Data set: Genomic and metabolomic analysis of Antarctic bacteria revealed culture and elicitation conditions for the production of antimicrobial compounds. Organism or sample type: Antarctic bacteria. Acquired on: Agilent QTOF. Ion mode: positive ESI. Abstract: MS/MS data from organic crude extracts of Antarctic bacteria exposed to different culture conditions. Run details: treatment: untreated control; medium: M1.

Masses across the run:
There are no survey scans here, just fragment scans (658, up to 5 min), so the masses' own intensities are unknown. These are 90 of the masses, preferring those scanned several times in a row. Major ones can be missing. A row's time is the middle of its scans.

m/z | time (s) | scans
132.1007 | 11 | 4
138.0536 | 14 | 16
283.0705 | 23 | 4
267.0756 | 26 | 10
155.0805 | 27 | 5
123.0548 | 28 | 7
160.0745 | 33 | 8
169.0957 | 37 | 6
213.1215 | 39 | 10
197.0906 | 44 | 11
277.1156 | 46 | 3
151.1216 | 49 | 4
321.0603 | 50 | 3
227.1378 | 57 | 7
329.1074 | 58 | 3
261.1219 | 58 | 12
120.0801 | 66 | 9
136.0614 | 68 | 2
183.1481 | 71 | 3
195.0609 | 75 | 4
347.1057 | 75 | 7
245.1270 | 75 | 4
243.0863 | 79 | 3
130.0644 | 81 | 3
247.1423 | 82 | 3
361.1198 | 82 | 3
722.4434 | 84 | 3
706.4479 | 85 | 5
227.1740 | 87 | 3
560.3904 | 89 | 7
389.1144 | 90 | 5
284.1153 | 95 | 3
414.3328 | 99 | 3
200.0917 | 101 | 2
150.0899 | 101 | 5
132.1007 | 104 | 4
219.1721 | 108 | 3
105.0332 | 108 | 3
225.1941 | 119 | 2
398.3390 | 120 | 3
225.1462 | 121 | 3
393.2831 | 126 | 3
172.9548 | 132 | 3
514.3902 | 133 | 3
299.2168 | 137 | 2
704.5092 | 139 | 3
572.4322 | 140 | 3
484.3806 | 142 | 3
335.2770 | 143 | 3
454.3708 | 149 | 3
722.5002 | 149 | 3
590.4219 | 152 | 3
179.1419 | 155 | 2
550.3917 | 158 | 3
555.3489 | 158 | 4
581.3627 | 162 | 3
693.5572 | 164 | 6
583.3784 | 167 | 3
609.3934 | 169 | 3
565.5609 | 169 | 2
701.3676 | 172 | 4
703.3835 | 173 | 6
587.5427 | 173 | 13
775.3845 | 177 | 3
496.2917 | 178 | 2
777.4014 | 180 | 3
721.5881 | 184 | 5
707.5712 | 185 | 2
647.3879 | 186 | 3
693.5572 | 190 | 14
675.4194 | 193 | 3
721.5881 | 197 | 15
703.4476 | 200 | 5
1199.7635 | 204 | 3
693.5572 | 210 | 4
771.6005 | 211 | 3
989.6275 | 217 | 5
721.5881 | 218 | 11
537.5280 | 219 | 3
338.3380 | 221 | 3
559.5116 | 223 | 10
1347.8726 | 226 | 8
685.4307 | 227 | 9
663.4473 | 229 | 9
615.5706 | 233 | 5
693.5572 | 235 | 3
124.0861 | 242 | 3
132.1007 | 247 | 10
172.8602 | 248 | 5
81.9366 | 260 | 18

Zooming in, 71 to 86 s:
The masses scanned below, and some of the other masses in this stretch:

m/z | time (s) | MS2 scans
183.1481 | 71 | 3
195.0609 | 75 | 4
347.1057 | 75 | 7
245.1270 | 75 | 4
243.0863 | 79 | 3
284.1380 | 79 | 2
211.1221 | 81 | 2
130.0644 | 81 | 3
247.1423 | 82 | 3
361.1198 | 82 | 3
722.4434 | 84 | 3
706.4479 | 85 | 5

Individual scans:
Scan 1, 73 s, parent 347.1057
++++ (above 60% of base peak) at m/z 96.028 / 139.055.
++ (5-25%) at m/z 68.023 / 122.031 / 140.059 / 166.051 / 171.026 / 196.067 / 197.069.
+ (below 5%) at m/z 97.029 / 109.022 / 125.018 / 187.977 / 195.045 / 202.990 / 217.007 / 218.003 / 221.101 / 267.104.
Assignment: Tentative composition C20H16ClN4+. This scan alone may not settle the call. Some main peaks are unassigned, so the spectrum may be mixed.

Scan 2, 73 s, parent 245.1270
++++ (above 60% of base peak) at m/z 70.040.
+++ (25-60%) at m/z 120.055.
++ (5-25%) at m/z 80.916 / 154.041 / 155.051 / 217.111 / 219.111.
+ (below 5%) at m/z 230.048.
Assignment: Tentatively cyclo(L-Phe-D-Pro), O=C1NC(Cc2ccccc2)C(=O)N2CCCC12 or a related isomer (C14H16N2O2, [M+H]+). Confidence 0.58. Class: Carboxylic acids and derivatives. This scan alone may not settle the call.
Peak formulas, by exact mass:
- m/z 219.111 C12H15N2O2+ (loss of C2H2)
Chance of each structure for C14H16N2O2 [M+H]+:
- cyclo(L-Phe-D-Pro), O=C1NC(Cc2ccccc2)C(=O)N2CCCC12 (0.35)
- not listed (0.65)

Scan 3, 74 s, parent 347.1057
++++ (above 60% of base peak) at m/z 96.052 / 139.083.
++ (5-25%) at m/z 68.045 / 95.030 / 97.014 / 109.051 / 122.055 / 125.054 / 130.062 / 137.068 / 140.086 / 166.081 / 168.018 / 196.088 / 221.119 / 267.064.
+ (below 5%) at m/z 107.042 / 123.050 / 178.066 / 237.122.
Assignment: Tentative composition C20H16ClN4+. This scan alone may not settle the call. Some main peaks are unassigned, so the spectrum may be mixed.

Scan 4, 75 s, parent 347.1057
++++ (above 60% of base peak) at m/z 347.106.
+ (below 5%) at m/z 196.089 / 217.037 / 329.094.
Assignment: Tentative composition C20H16ClN4+. This scan alone may not settle the call.

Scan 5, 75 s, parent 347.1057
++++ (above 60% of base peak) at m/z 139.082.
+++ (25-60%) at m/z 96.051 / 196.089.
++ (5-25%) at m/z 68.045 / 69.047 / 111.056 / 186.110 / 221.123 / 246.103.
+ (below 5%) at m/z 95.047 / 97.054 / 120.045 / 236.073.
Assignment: Tentative composition C20H16ClN4+. This scan alone may not settle the call. Some main peaks are unassigned, so the spectrum may be mixed.

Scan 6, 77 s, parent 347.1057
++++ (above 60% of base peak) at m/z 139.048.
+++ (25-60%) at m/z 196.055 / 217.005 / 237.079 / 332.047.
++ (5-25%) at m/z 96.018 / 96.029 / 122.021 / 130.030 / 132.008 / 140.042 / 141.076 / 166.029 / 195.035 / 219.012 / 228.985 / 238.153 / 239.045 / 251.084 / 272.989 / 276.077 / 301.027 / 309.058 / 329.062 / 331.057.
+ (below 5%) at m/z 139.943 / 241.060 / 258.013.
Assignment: Tentative composition C20H16ClN4+. This scan alone may not settle the call.

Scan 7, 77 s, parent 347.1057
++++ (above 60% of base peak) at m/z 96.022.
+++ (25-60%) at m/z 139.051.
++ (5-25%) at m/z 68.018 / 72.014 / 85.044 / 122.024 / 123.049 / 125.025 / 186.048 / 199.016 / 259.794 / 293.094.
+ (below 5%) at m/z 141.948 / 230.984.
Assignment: Tentative composition C20H16ClN4+. This scan alone may not settle the call. Some main peaks are unassigned, so the spectrum may be mixed.

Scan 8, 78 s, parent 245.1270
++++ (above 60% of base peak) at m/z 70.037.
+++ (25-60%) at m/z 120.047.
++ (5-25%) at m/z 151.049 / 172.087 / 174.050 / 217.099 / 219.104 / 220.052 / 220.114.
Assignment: Tentative composition C14H17N2O2+. This scan alone may not settle the call.

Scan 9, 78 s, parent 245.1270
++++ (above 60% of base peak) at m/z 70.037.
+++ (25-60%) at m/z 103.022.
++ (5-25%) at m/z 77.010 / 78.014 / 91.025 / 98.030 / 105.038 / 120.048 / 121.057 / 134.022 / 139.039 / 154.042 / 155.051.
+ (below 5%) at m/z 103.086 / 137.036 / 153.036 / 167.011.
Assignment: Tentative composition C14H17N2O2+. This scan alone may not settle the call. Some main peaks are unassigned, so the spectrum may be mixed.

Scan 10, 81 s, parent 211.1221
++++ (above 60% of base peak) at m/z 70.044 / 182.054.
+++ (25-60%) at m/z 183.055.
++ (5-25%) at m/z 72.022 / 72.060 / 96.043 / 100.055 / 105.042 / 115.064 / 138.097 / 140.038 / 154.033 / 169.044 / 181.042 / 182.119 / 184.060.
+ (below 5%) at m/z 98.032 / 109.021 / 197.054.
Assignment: Composition C14H15N2+; not identified further. This scan alone may not settle the call.

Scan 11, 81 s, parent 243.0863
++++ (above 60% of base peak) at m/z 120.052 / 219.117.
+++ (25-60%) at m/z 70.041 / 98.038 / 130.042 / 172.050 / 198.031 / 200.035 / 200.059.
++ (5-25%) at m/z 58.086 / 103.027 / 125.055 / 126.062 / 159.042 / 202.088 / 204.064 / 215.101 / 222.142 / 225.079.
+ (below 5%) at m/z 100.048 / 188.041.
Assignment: Composition C12H11N4O2+; not identified further. This scan alone may not settle the call.

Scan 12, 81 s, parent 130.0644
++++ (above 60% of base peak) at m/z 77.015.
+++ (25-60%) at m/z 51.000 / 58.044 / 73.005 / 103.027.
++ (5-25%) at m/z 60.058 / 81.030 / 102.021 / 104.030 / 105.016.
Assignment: Tentative composition C9H8N+. This scan alone may not settle the call. Some main peaks are unassigned, so the spectrum may be mixed.

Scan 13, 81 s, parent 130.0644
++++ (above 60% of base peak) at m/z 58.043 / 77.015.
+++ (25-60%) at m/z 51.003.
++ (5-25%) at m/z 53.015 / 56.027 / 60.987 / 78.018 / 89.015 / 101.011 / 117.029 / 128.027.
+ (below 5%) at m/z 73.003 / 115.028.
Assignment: Tentative composition C9H8N+. This scan alone may not settle the call. Some main peaks are unassigned, so the spectrum may be mixed.

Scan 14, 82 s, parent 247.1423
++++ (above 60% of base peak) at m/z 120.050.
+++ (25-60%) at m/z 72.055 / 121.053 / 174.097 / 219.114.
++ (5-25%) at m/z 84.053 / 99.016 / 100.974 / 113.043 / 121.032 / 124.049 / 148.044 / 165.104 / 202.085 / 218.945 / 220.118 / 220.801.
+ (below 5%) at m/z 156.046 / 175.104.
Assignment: Tentative composition C14H19N2O2+. This scan alone may not settle the call.

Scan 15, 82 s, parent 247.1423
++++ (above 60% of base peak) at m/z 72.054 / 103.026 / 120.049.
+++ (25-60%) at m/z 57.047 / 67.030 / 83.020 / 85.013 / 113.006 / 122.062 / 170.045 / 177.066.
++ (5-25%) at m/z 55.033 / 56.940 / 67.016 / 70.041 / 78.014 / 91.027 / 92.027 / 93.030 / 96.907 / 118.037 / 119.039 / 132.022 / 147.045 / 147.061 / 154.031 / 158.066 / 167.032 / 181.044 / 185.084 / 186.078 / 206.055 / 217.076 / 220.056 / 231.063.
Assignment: Tentative composition C14H19N2O2+. This scan alone may not settle the call. Some main peaks are unassigned, so the spectrum may be mixed.

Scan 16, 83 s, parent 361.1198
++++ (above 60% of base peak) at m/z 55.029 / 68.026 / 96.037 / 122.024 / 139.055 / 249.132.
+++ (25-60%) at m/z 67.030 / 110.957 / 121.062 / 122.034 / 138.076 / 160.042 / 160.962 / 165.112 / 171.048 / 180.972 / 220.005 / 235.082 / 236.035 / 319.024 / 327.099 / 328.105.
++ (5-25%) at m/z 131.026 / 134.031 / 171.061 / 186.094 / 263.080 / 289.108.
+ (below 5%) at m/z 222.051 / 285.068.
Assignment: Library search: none. No formula scored well. Fragments with one fitting formula: 67.030 C3H3N2+, 55.029 C2H3N2+.

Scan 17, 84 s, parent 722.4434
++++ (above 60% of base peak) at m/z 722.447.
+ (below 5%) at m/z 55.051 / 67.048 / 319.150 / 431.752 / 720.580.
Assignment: Tentative composition C39H64NO11+. This scan alone may not settle the call.

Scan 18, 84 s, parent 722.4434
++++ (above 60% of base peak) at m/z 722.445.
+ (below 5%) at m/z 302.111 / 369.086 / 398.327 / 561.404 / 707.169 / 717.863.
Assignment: Likely formula C39H63NO11 ([M+H]+, ion C39H64NO11+). This scan alone may not settle the call. Confidence 0.72.
Peak formulas, by exact mass:
- m/z 398.327 C23H44NO4+
- m/z 722.445 C39H64NO11+ precursor
Chance of each structure for C39H63NO11 [M+H]+:
- beta2-Solanine, CC1CCC2C(C)C3C(CC4C5CC=C6CC(OC7OC(CO)C(O)C(OC8OC(CO)C(O)C(O)C8O)C7O)CCC6(C)C5CCC43C)N2C1 (0.34)
- CC1CCC2C(C)C3C(CC4C5CC=C6CC(OC7OC(COC8OC(CO)C(O)C(O)C8O)C(O)C(O)C7O)CCC6(C)C5CCC43C)N2C1 (0.05)
- not listed (0.61)

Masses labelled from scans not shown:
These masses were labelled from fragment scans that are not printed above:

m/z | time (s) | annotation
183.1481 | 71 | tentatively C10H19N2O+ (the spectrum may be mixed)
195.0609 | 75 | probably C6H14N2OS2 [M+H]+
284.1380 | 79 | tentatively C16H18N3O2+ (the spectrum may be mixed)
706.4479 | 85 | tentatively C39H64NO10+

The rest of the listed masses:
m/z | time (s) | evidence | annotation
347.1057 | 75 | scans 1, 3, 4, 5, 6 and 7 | tentatively C20H16ClN4+ (the spectrum may be mixed)
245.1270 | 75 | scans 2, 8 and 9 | tentatively cyclo(L-Phe-D-Pro) or an isomer, C14H16N2O2 [M+H]+
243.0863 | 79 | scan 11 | probably C12H11N4O2+
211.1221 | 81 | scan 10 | probably C14H15N2+
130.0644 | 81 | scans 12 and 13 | tentatively C9H8N+ (the spectrum may be mixed)
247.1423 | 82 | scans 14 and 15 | tentatively C14H19N2O2+
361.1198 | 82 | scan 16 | no label
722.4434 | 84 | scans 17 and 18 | probably C39H63NO11 [M+H]+